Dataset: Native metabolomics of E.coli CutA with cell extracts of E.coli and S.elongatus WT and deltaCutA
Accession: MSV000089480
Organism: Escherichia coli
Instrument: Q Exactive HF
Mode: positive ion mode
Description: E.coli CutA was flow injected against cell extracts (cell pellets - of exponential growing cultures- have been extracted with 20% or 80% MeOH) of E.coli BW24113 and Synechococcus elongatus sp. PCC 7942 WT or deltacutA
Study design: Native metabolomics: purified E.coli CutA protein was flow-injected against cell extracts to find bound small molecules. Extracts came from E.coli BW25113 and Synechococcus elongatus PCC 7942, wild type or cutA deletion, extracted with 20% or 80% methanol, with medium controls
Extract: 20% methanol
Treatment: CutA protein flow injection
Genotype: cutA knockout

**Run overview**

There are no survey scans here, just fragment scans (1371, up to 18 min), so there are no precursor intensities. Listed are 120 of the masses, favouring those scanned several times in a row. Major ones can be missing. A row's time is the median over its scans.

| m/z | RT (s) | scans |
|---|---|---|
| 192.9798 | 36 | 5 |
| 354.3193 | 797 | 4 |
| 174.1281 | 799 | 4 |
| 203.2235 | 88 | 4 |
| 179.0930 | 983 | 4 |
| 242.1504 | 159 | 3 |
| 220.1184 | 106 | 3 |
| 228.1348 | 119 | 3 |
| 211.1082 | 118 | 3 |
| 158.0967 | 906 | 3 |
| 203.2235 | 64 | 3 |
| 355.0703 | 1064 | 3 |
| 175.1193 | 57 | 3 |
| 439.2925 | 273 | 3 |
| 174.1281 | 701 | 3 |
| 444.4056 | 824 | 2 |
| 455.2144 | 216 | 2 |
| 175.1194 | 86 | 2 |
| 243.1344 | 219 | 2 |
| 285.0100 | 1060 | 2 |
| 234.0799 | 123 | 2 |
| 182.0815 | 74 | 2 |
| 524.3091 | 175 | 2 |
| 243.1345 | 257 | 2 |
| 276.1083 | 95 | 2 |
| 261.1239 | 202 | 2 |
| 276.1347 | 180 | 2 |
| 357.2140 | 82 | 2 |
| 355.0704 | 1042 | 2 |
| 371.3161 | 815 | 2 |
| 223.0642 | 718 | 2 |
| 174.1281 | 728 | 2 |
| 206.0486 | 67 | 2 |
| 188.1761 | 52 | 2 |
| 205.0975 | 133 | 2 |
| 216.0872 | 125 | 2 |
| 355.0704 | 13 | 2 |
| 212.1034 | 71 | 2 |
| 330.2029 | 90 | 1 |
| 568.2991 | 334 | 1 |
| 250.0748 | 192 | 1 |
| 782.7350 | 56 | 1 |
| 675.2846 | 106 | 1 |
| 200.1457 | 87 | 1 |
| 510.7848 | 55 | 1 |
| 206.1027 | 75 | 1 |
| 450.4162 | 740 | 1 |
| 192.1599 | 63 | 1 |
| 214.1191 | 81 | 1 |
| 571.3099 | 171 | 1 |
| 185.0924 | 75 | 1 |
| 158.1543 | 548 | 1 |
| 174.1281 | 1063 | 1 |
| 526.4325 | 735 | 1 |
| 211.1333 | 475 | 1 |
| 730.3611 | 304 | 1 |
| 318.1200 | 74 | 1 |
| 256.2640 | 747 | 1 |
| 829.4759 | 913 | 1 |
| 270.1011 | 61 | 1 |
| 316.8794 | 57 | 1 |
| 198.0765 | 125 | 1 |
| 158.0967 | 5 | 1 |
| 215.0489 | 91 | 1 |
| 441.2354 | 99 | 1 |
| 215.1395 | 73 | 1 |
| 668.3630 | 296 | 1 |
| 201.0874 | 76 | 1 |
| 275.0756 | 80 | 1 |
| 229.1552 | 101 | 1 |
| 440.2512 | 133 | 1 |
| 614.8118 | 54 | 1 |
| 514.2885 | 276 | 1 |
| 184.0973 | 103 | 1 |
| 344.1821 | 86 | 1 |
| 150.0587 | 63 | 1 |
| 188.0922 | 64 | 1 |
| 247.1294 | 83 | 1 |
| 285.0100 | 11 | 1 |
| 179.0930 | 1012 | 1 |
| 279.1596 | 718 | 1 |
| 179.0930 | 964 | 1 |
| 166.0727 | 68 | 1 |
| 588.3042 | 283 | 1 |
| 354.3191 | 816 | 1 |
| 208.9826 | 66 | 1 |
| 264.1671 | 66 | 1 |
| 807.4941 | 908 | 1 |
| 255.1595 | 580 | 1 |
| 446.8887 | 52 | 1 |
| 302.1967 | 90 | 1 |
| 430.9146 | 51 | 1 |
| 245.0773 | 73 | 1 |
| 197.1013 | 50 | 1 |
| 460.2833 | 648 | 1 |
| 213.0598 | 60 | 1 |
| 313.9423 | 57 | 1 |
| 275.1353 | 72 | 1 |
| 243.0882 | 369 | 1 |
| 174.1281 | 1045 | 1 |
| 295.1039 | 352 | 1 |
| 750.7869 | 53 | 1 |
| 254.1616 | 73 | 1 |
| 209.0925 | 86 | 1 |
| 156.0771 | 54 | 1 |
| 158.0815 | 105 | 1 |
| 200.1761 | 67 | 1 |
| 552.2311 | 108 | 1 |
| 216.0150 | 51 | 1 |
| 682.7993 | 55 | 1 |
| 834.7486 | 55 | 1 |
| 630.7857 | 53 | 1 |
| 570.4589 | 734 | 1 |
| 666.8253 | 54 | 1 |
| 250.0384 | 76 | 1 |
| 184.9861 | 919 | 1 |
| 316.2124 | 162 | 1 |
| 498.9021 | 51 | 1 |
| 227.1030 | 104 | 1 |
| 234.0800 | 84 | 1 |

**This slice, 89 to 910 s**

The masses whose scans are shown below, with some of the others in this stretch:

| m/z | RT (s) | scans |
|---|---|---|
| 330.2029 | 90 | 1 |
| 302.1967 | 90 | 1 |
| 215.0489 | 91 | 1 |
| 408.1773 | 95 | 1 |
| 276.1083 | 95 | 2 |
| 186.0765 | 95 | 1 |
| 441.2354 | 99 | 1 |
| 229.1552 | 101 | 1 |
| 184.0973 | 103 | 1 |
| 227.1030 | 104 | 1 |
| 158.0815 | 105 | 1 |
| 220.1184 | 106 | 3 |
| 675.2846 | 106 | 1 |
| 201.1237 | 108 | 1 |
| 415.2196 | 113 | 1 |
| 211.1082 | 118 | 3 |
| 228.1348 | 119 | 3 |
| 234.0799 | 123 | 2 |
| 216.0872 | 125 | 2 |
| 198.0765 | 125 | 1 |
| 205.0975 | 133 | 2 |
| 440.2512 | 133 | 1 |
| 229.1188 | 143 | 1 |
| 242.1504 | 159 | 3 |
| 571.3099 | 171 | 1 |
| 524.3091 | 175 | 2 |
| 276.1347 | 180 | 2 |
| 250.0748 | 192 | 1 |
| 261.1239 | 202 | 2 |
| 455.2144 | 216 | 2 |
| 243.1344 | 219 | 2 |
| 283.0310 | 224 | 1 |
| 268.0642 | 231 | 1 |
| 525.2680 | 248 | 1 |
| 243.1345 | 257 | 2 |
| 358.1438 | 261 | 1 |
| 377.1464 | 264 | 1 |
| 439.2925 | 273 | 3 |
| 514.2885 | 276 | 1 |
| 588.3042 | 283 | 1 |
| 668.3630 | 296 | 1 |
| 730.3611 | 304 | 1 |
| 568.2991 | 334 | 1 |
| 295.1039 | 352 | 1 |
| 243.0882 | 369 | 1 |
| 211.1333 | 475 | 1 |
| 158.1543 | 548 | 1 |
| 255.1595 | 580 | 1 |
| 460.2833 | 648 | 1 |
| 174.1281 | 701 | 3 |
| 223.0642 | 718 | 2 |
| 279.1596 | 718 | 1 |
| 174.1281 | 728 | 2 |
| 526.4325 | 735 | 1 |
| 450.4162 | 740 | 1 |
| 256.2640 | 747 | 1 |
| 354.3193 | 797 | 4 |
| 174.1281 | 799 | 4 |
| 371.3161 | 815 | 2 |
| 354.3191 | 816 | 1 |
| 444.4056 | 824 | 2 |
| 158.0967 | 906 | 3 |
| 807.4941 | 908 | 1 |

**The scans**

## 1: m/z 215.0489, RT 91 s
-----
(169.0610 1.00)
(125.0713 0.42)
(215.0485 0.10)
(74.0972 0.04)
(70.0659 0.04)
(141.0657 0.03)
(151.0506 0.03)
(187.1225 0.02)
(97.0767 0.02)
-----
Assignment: Best ion formula, uncertain: C8H11N2O3S+. (p = 0.80).
Peaks:
  70.0659 C4H8N+
  125.0713 C6H9N2O+ loss of C2H2O2S
  169.0610 C7H9N2O3+ loss of CH2S
  215.0485 C8H11N2O3S+ (precursor)

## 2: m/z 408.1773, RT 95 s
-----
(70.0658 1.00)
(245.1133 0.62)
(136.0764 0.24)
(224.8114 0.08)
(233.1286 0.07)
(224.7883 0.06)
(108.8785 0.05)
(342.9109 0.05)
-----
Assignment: Likely Tyr-Pro-Glu, NC(Cc1ccc(O)cc1)C(=O)N1CCCC1C(=O)NC(CCC(=O)O)C(=O)O or a close isomer (C19H25N3O7, [M+H]+). (p = 0.76). Class: Polypeptides.
Peaks:
  70.0658 C4H8N+
  136.0764 C8H10NO+
  233.1286 C13H17N2O2+
  245.1133 C10H17N2O5+

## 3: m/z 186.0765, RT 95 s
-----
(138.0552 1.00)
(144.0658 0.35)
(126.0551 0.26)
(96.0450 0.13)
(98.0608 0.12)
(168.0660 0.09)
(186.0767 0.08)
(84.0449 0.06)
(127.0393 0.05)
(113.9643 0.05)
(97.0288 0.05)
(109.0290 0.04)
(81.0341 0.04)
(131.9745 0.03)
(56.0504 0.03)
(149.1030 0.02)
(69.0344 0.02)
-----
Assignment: The ion is C8H12NO4+. (p = 1.00). Class: Organooxygen compounds.
Peaks:
  84.0449 C4H6NO+
  96.0450 C5H6NO+ loss of C3H6O3
  97.0288 C5H5O2+ loss of C3H7NO2
  98.0608 C5H8NO+ loss of C3H4O3
  109.0290 C6H5O2+ loss of C2H7NO2
  126.0551 C6H8NO2+ loss of C2H4O2
  127.0393 C6H7O3+ loss of C2H5NO
  138.0552 C7H8NO2+ loss of CH4O2
  144.0658 C6H10NO3+ loss of C2H2O
  168.0660 C8H10NO3+ loss of H2O
  186.0767 C8H12NO4+ (precursor)

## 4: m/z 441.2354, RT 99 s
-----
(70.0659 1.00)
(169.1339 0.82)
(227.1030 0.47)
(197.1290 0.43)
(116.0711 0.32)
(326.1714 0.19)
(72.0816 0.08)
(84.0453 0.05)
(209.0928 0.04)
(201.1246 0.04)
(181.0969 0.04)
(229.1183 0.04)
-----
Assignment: Ion C20H33N4O7+, likely [M+H]+ of C20H32N4O7; structure open. (p = 0.99). Class: Polypeptides.
Candidates for C20H32N4O7 [M+H]+, with the chance of each:
  CC(C)C(NC(=O)C1CCCN1)C(=O)NC(CCC(=O)O)C(=O)N1CCCC1C(=O)O (in silico), p=22%
  other, p=78%
Peaks:
  70.0659 C4H8N+
  72.0816 C4H10N+
  84.0453 C4H6NO+
  116.0711 C5H10NO2+
  169.1339 C9H17N2O+
  197.1290 C10H17N2O2+
  201.1246 C9H17N2O3+
  209.0928 C10H13N2O3+
  227.1030 C10H15N2O4+
  326.1714 C15H24N3O5+

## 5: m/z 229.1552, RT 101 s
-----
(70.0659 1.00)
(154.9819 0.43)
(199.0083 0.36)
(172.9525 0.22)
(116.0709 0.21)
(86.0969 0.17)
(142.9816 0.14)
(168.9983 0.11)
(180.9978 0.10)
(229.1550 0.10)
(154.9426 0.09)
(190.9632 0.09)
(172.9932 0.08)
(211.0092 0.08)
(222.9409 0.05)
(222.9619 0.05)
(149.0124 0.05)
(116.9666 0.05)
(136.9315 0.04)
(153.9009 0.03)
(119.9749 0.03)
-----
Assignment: Ion C11H21N2O3+, likely [M+H]+ of C11H20N2O3; structure open. (p = 0.87). Class: Carboxylic acids and derivatives.
Peaks:
  70.0659 C4H8N+
  86.0969 C5H12N+
  116.0709 C5H10NO2+
  229.1550 C11H21N2O3+ (precursor)

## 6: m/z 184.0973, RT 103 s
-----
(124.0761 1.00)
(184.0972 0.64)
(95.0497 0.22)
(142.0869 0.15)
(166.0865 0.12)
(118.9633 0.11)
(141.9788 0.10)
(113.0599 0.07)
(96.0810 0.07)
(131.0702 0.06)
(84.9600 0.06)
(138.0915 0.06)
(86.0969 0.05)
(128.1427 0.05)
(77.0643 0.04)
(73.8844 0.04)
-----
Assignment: The ion is C9H14NO3+. (p = 1.00).
Peaks:
  86.0969 C5H12N+ loss of C4H2O3
  95.0497 C6H7O+ loss of C3H7NO2
  96.0810 C6H10N+ loss of C3H4O3
  113.0599 C6H9O2+ loss of C3H5NO
  124.0761 C7H10NO+ loss of C2H4O2
  131.0702 C6H11O3+ loss of C3H3N
  138.0915 C8H12NO+ loss of CH2O2
  142.0869 C7H12NO2+ loss of C2H2O
  166.0865 C9H12NO2+ loss of H2O
  184.0972 C9H14NO3+ (precursor)

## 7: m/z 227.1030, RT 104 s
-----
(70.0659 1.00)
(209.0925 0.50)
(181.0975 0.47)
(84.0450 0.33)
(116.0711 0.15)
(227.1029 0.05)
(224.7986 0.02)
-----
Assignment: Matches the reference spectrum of PyroGlu-Pro. Formula C10H14N2O4, ion [M+H]+, structure O=C1CCC(C(=O)N2CCCC2C(=O)O)N1.
Peaks:
  70.0659 C4H8N+ pyrrolinium (proline/pyrrolidine immonium)
  84.0450 C4H6NO+ (*C1CCC(=O)N1)
  116.0711 C5H10NO2+
  181.0975 C9H13N2O2+ loss of CH2O2
  209.0925 C10H13N2O3+ loss of H2O
  227.1029 C10H15N2O4+ (precursor)

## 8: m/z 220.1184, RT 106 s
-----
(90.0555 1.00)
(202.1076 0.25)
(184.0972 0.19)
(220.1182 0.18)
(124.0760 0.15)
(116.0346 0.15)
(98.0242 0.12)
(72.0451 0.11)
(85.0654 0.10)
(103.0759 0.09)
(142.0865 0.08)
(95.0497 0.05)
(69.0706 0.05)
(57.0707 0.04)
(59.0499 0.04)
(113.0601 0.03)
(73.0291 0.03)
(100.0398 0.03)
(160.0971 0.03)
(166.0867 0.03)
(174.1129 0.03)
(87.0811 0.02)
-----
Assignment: pantothenic acid, C9H17NO5, [M+H]+, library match (level 2). SMILES CC(C)(CO)C(O)C(=O)NCCC(=O)O. Belongs to Organooxygen compounds.
Peaks:
  57.0707 C4H9+
  59.0499 C3H7O+
  69.0706 C5H9+
  72.0451 C3H6NO+
  73.0291 C3H5O2+
  85.0654 C5H9O+
  87.0811 C5H11O+
  90.0555 C3H8NO2+
  95.0497 C6H7O+
  98.0242 C4H4NO2+
  100.0398 C4H6NO2+
  103.0759 C5H11O2+ (*C(O)C(C)(C)CO)
  113.0601 C6H9O2+
  116.0346 C4H6NO3+ (*C(=O)NCCC(=O)O)
  124.0760 C7H10NO+
  142.0865 C7H12NO2+ loss of C2H6O3
  160.0971 C7H14NO3+ (*CNC(=O)C(O)C(C)(C)CO)
  166.0867 C9H12NO2+ loss of 3 H2O
  174.1129 C8H16NO3+ loss of CH2O2
  184.0972 C9H14NO3+ loss of 2 H2O
  202.1076 C9H16NO4+ loss of H2O
  220.1182 C9H18NO5+ (precursor)

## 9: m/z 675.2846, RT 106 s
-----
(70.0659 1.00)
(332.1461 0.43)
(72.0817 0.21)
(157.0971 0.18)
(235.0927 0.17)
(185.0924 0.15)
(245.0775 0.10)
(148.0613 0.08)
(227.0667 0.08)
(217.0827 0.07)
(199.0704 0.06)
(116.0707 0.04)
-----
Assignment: The ion is C27H43N6O14+. (p = 0.92).
Peaks:
  70.0659 C4H8N+
  72.0817 C4H10N+
  116.0707 C5H10NO2+
  148.0613 C5H10NO4+
  157.0971 C7H13N2O2+
  185.0924 C8H13N2O3+
  217.0827 C8H13N2O5+
  227.0667 C9H11N2O5+
  235.0927 C8H15N2O6+
  245.0775 C9H13N2O6+
  332.1461 C13H22N3O7+

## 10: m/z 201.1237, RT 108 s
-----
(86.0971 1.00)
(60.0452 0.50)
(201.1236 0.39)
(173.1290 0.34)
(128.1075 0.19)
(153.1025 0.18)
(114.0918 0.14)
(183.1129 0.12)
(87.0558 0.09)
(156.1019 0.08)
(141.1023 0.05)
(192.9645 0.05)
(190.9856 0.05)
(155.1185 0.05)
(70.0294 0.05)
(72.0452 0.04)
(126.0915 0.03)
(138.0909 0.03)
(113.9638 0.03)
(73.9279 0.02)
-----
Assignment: Ion C9H17N2O3+, likely [M+H]+ of C9H16N2O3; structure open. (p = 0.90). Class: Carboxylic acids and derivatives.
Peaks:
  60.0452 C2H6NO+
  70.0294 C3H4NO+
  72.0452 C3H6NO+
  86.0971 C5H12N+
  87.0558 C3H7N2O+
  114.0918 C6H12NO+ loss of C3H5NO2
  128.1075 C7H14NO+ loss of C2H3NO2
  141.1023 C7H13N2O+ loss of C2H4O2
  153.1025 C8H13N2O+ loss of CH4O2
  155.1185 C8H15N2O+ loss of CH2O2
  156.1019 C8H14NO2+ loss of CH3NO
  173.1290 C8H17N2O2+ loss of CO
  183.1129 C9H15N2O2+ loss of H2O
  201.1236 C9H17N2O3+ (precursor)

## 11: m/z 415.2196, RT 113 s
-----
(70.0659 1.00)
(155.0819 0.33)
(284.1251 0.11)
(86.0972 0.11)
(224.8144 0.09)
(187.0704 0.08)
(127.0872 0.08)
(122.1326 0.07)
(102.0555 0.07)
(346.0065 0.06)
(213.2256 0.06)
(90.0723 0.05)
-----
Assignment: Ion C18H31N4O7+, likely [M+H]+ of C18H30N4O7; structure open. (p = 0.97). Class: Polypeptides.
Candidates for C18H30N4O7 [M+H]+, with the chance of each:
  CC(C)CC(NC(=O)C(CCC(=O)O)NC(=O)CNC(=O)C1CCCN1)C(=O)O (in silico), p=11%
  CCC(C)C(NC(=O)C(CCC(=O)O)NC(=O)CNC(=O)C1CCCN1)C(=O)O (in silico), p=8%
  other, p=81%
Peaks:
  70.0659 C4H8N+
  86.0972 C5H12N+
  102.0555 C4H8NO2+
  127.0872 C6H11N2O+
  155.0819 C7H11N2O2+
  284.1251 C12H18N3O5+

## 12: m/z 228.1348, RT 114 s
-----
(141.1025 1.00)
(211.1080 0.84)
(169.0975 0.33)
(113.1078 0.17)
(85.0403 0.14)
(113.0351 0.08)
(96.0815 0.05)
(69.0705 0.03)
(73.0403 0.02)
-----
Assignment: Ion C10H18N3O3+, likely [M+H]+ of C10H17N3O3; structure open. (p = 0.90). Class: Carboxylic acids and derivatives.
Candidates for C10H17N3O3 [M+H]+, with the chance of each:
  Cordycedipeptide A, CCC(C)C1NC(=O)C(CC(N)=O)NC1=O, p=39%
  CC(C)CC1NC(=O)C(CC(N)=O)NC1=O, p=20%
  other, p=41%
Peaks:
  85.0403 C3H5N2O+
  96.0815 C6H10N+
  113.0351 C4H5N2O2+
  113.1078 C6H13N2+
  141.1025 C7H13N2O+ loss of C3H5NO2
  169.0975 C8H13N2O2+ loss of C2H5NO
  211.1080 C10H15N2O3+ loss of NH3

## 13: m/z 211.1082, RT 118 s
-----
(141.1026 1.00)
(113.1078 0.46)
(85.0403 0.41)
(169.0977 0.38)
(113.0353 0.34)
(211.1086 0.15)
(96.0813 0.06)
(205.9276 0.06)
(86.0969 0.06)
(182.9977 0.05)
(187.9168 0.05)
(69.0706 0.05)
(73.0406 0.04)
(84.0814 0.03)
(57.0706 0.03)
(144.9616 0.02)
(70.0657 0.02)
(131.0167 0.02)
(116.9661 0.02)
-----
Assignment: Appears at about the same time as scan 12, and the two masses fit one molecule, C10H17N3O3, as [M+H]+ there and [M+H-NH3]+ here. That would make the ion C10H15N2O3+.
Peaks:
  69.0706 C5H9+
  85.0403 C3H5N2O+
  86.0969 C5H12N+
  96.0813 C6H10N+
  113.0353 C4H5N2O2+ loss of C6H10O
  113.1078 C6H13N2+ loss of C4H2O3
  141.1026 C7H13N2O+ loss of C3H2O2
  169.0977 C8H13N2O2+ loss of C2H2O
  211.1086 C10H15N2O3+ (precursor)

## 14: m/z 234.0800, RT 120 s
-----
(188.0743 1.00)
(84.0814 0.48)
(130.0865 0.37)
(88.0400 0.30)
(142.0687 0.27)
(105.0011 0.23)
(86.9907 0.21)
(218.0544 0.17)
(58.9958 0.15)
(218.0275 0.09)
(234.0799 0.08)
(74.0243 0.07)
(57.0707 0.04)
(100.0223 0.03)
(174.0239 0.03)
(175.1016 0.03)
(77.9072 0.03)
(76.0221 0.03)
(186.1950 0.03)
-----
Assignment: Ion C9H16NO4S+, likely [M+H]+ of C9H15NO4S; structure open. (p = 0.99). Class: Carboxylic acids and derivatives.
Candidates for C9H15NO4S [M+H]+, with the chance of each:
  CC(C)CC1(C(=O)O)NC(C(=O)O)CS1 (in silico), p=16%
  other, p=84%
Peaks:
  58.9958 C2H3S+
  74.0243 C2H4NO2+
  84.0814 C5H10N+
  86.9907 C3H3OS+
  88.0400 C3H6NO2+
  105.0011 C3H5O2S+
  130.0865 C6H12NO2+
  142.0687 C7H12NS+ loss of C2H4O4
  188.0743 C8H14NO2S+ loss of CH2O2
  234.0799 C9H16NO4S+ (precursor)

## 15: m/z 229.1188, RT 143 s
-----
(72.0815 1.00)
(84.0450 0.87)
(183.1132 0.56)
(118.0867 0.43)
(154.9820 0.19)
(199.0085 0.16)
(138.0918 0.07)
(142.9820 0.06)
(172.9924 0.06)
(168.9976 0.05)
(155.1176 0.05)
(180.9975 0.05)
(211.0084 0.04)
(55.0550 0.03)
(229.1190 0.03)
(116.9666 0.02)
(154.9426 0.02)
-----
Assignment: The ion is C10H17N2O4+. (p = 1.00). Class: Carboxylic acids and derivatives.
Candidates for C10H16N2O4 [M+H]+, with the chance of each:
  Pyroglutamylvaline, CC(C)C(NC(=O)C1CCC(=O)N1)C(=O)O, p=29%
  3-(3,6-dioxo-5-propan-2-ylpiperazin-2-yl)propanoic acid, CC(C)C1NC(=O)C(CCC(=O)O)NC1=O, p=7%
  other, p=64%
Peaks:
  72.0815 C4H10N+
  84.0450 C4H6NO+
  118.0867 C5H12NO2+
  138.0918 C8H12NO+ loss of C2H5NO3
  155.1176 C8H15N2O+ loss of C2H2O3
  183.1132 C9H15N2O2+ loss of CH2O2
  229.1190 C10H17N2O4+ (precursor)

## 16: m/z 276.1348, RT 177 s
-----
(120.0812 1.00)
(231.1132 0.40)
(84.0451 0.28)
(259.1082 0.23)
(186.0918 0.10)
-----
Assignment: The ion is C14H18N3O3+. (p = 1.00). Class: Carboxylic acids and derivatives.
Peaks:
  84.0451 C4H6NO+
  120.0812 C8H10N+
  186.0918 C12H12NO+ loss of C2H6N2O2
  231.1132 C13H15N2O2+ loss of CH3NO
  259.1082 C14H15N2O3+ loss of NH3

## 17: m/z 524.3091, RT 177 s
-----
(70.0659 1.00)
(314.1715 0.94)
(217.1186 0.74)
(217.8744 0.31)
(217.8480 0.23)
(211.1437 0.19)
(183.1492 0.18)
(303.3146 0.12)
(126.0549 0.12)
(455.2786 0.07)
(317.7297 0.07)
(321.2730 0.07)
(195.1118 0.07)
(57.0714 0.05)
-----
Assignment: Ion C25H42N5O7+, likely [M+H]+ of C25H41N5O7; structure open. (p = 0.95). Class: Polypeptides.
Candidates for C25H41N5O7 [M+H]+, with the chance of each:
  CCC(C)C(NC(=O)C1CCCN1)C(=O)N1CCCC1C(=O)N1CCCC1C(=O)NC(C(=O)O)C(C)O (in silico), p=13%
  other, p=87%
Peaks:
  70.0659 C4H8N+
  126.0549 C6H8NO2+
  183.1492 C10H19N2O+
  211.1437 C9H17N5O+•
  217.1186 C9H17N2O4+
  314.1715 C14H24N3O5+

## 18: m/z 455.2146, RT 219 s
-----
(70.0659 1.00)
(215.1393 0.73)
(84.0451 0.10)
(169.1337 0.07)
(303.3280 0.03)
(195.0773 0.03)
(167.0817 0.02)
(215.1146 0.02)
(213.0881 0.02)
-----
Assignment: The ion is C20H31N4O8+. (p = 0.96).
Peaks:
  70.0659 C4H8N+
  84.0451 C4H6NO+
  169.1337 C9H17N2O+
  215.1393 C10H19N2O3+

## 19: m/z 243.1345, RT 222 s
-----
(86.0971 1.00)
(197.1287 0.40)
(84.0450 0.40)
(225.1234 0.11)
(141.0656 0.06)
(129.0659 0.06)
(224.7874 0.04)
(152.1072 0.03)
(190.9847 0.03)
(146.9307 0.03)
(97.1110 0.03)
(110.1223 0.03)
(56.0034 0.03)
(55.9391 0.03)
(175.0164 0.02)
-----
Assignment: Ion C11H19N2O4+, likely [M+H]+ of C11H18N2O4; structure open. (p = 0.83). Class: Carboxylic acids and derivatives.
Candidates for C11H18N2O4 [M+H]+, with the chance of each:
  3-(5-butan-2-yl-3,6-dioxopiperazin-2-yl)propanoic acid, CCC(C)C1NC(=O)C(CCC(=O)O)NC1=O, p=7%
  PyroglutamylIsoleucine, CCC(C)C(NC(=O)C1CCC(=O)N1)C(=O)O, p=6%
  Pyroglutamylleucine, CC(C)CC(NC(=O)C1CCC(=O)N1)C(=O)O, p=5%
  other, p=82%
Peaks:
  84.0450 C4H6NO+
  86.0971 C5H12N+
  129.0659 C5H9N2O2+
  141.0656 C6H9N2O2+
  197.1287 C10H17N2O2+ loss of CH2O2
  225.1234 C11H17N2O3+ loss of H2O

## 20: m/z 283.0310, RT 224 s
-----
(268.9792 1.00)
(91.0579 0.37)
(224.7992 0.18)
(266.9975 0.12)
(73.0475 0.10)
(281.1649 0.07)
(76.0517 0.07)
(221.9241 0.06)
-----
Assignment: Reads as inorganic or metal-containing ion. (p = 0.80)

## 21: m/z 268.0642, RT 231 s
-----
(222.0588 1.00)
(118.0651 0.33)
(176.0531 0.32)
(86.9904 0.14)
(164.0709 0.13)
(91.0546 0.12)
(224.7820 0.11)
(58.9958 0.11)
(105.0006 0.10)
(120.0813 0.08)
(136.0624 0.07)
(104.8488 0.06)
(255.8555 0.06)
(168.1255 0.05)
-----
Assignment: Ion C12H14NO4S+, likely [M+H]+ of C12H13NO4S; structure open. (p = 0.99). Class: Carboxylic acids and derivatives.
Candidates for C12H13NO4S [M+H]+, with the chance of each:
  O=C(O)C1CSC(Cc2ccccc2)(C(=O)O)N1 (in silico), p=15%
  other, p=85%
Peaks:
  58.9958 C2H3S+
  86.9904 C3H3OS+
  91.0546 C7H7+
  105.0006 C3H5O2S+
  118.0651 C8H8N+
  120.0813 C8H10N+
  164.0709 C9H10NO2+
  176.0531 C10H10NS+ loss of C2H4O4
  222.0588 C11H12NO2S+ loss of CH2O2

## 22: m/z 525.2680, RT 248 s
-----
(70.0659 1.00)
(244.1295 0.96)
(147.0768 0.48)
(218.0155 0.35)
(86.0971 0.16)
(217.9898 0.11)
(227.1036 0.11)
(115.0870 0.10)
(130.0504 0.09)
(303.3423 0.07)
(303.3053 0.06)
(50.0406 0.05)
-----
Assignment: Ion C23H37N6O8+, likely [M+H]+ of C23H36N6O8; structure open. (p = 0.91).
Candidates for C23H36N6O8 [M+H]+, with the chance of each:
  CC(C)CC(NC(=O)CNC(=O)C1CCC(=O)N1)C(=O)N1CCCC1C(=O)NC(CCC(N)=O)C(=O)O (in silico), p=9%
  CCC(C)C(NC(=O)CNC(=O)C1CCC(=O)N1)C(=O)N1CCCC1C(=O)NC(CCC(N)=O)C(=O)O (in silico), p=4%
  other, p=87%
Peaks:
  70.0659 C4H8N+
  86.0971 C5H12N+
  115.0870 C5H11N2O+
  130.0504 C5H8NO3+
  147.0768 C5H11N2O3+
  227.1036 C10H15N2O4+
  244.1295 C10H18N3O4+

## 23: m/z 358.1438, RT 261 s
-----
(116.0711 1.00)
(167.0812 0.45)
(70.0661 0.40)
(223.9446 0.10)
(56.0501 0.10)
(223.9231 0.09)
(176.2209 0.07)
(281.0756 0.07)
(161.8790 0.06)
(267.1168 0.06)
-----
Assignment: Ion C15H24N3O5S+, likely [M+H]+ of C15H23N3O5S; structure open. (p = 0.89).
Candidates, with the chance of each:
  CSCCC(NC(=O)C1CCC(=O)N1)C(=O)N1CCCC1C(=O)O as [M+H]+ (in silico), p=20%
  Glu-Met-Pro, CSCCC(NC(=O)C(N)CCC(=O)O)C(=O)N1CCCC1C(=O)O as [M+H-H2O]+, p=5%
  other, p=75%
Peaks:
  56.0501 C3H6N+
  70.0661 C4H8N+
  116.0711 C5H10NO2+
  167.0812 C8H11N2O2+
  267.1168 C13H19N2O2S+ loss of C2H5NO3

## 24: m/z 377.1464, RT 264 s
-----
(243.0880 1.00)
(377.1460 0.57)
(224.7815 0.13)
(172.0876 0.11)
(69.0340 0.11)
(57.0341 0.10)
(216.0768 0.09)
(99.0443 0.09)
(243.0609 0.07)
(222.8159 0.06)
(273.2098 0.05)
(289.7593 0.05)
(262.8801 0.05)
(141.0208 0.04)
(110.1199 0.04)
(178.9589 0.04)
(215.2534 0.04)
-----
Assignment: Likely Riboflavin, Cc1cc2nc3c(=O)[nH]c(=O)nc-3n(CC(O)C(O)C(O)CO)c2cc1C (C17H20N4O6, [M+H]+). (p = 0.88). Class: Pteridines and derivatives.
Candidates for C17H20N4O6 [M+H]+, with the chance of each:
  Riboflavin, Cc1cc2nc3c(=O)[nH]c(=O)nc-3n(CC(O)C(O)C(O)CO)c2cc1C, p=88%
  other, p=12%
Peaks:
  57.0341 C3H5O+
  69.0340 C4H5O+
  99.0443 C5H7O2+
  172.0876 C10H10N3+
  216.0768 C11H10N3O2+
  377.1460 C17H21N4O6+ (precursor)

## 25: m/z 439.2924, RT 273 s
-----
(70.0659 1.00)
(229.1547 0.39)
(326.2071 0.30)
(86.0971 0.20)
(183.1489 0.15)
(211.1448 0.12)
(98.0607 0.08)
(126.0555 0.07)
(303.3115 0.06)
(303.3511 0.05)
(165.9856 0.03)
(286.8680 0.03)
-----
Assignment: Ion C22H39N4O5+, likely [M+H]+ of C22H38N4O5; structure open. (p = 1.00). Class: Polypeptides.
Candidates for C22H38N4O5 [M+H]+, with the chance of each:
  CC(C)CC(N)C(=O)N1CCCC1C(=O)N1CCCC1C(=O)NC(CC(C)C)C(=O)O, p=4%
  CCC(C)C(NC(=O)C1CCCN1C(=O)C1CCCN1C(=O)C(N)CC(C)C)C(=O)O (in silico), p=4%
  CCC(C)C(N)C(=O)N1CCCC1C(=O)N1CCCC1C(=O)NC(C(=O)O)C(C)CC (in silico), p=3%
  CCC(C)C(N)C(=O)N1CCCC1C(=O)N1CCCC1C(=O)NC(CC(C)C)C(=O)O (in silico), p=3%
  other, p=86%
Peaks:
  70.0659 C4H8N+
  86.0971 C5H12N+
  98.0607 C5H8NO+
  126.0555 C6H8NO2+
  183.1489 C10H19N2O+
  211.1448 C11H19N2O2+
  229.1547 C11H21N2O3+

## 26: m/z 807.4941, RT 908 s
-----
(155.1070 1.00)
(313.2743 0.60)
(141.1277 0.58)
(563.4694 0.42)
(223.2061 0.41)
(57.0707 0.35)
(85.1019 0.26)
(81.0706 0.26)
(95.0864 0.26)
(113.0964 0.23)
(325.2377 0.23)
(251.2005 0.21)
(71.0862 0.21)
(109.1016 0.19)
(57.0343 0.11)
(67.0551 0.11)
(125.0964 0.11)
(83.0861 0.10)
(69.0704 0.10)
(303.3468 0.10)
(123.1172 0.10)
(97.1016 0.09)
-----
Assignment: By mass alone: 155.1070 C9H15O2+, 141.1277 C9H17O+, 125.0964 C8H13O+, 123.1172 C9H15+, 113.0964 C7H13O+, 109.1016 C8H13+, 97.1016 C7H13+, 85.1019 C6H13+, 83.0861 C6H11+, 81.0706 C6H9+, 71.0862 C5H11+, 69.0704 C5H9+.

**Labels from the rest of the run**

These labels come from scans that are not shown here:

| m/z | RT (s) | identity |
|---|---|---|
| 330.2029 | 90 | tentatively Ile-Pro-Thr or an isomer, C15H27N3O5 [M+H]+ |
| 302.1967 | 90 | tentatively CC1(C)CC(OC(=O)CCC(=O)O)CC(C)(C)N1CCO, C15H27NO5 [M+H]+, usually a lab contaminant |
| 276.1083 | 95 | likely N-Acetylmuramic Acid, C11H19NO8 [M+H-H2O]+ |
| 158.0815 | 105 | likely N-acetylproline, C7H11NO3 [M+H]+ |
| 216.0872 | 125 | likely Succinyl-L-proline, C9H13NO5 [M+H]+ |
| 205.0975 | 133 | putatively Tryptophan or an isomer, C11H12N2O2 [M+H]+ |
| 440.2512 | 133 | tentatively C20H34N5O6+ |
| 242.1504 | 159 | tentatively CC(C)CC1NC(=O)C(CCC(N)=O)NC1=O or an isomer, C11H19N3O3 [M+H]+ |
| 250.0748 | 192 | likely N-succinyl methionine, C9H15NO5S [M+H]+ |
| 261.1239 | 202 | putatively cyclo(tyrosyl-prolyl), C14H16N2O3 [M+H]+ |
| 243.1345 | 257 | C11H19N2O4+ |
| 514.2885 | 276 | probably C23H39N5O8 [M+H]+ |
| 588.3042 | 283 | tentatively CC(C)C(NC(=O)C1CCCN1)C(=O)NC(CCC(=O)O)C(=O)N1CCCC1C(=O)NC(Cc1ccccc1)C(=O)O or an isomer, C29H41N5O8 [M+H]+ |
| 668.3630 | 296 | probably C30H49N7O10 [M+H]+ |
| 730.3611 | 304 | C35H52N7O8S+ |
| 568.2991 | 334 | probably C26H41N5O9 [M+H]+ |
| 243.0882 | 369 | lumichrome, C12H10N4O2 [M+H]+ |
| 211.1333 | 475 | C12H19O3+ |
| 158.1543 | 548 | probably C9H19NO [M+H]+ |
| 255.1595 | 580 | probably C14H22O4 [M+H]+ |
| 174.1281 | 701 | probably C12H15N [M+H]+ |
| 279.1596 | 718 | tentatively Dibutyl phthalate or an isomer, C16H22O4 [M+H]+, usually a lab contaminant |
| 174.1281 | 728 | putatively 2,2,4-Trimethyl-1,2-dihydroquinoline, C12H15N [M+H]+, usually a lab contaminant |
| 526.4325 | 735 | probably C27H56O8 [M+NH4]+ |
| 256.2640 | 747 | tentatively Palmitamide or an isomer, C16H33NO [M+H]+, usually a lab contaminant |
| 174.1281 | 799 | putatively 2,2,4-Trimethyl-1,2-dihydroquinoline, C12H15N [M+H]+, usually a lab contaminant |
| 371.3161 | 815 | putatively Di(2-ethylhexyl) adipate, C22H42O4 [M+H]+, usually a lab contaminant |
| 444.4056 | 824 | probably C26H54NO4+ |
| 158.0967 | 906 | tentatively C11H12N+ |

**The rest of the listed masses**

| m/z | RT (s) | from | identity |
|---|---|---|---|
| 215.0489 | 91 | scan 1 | tentatively C8H11N2O3S+ |
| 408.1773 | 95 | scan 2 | likely Tyr-Pro-Glu or an isomer, C19H25N3O7 [M+H]+ |
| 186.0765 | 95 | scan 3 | C8H12NO4+ |
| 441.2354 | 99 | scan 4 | probably C20H32N4O7 [M+H]+ |
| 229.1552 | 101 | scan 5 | probably C11H20N2O3 [M+H]+ |
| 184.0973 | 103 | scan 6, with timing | probably [M+H-2H2O]+ of the molecule that gives 220.1184 (putatively pantothenic acid) |
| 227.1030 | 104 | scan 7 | putatively PyroGlu-Pro, C10H14N2O4 [M+H]+ |
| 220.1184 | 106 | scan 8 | putatively pantothenic acid, C9H17NO5 [M+H]+ |
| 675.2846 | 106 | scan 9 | C27H43N6O14+ |
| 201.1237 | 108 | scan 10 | probably C9H16N2O3 [M+H]+ |
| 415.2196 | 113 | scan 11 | probably C18H30N4O7 [M+H]+ |
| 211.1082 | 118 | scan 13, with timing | probably [M+H-NH3]+ of the molecule that gives 228.1348 (C10H17N3O3) |
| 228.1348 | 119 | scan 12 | probably C10H17N3O3 [M+H]+ |
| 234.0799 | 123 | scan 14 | probably C9H15NO4S [M+H]+ |
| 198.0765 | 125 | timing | probably [M+H-H2O]+ of the molecule that gives 216.0872 (likely Succinyl-L-proline) |
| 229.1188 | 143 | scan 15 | C10H17N2O4+ |
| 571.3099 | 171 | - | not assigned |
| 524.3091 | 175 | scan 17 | probably C25H41N5O7 [M+H]+ |
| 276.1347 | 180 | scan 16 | C14H18N3O3+ |
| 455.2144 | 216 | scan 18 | C20H31N4O8+ |
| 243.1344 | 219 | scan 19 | probably C11H18N2O4 [M+H]+ |
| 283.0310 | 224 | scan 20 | probably an inorganic or metal-containing ion |
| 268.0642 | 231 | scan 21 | probably C12H13NO4S [M+H]+ |
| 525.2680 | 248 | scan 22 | probably C23H36N6O8 [M+H]+ |
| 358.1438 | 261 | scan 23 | probably C15H23N3O5S [M+H]+ |
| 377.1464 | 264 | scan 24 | likely Riboflavin, C17H20N4O6 [M+H]+ |
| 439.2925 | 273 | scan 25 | probably C22H38N4O5 [M+H]+ |
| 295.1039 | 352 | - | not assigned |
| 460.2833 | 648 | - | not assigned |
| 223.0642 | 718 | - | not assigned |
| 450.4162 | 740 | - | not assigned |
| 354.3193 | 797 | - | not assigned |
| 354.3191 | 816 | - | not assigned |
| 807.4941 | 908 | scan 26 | not assigned |

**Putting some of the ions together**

- At 106 s, 2 masses probably come from one molecule, putatively pantothenic acid (C9H17NO5): 220.1184 [M+H]+ and 184.0973 [M+H-2H2O]+.
- At 119 s, 2 masses probably come from one molecule, C10H17N3O3: 228.1348 [M+H]+ and 211.1082 [M+H-NH3]+.
- At 125 s, 2 masses probably come from one molecule, likely Succinyl-L-proline (C9H13NO5): 216.0872 [M+H]+ and 198.0765 [M+H-H2O]+.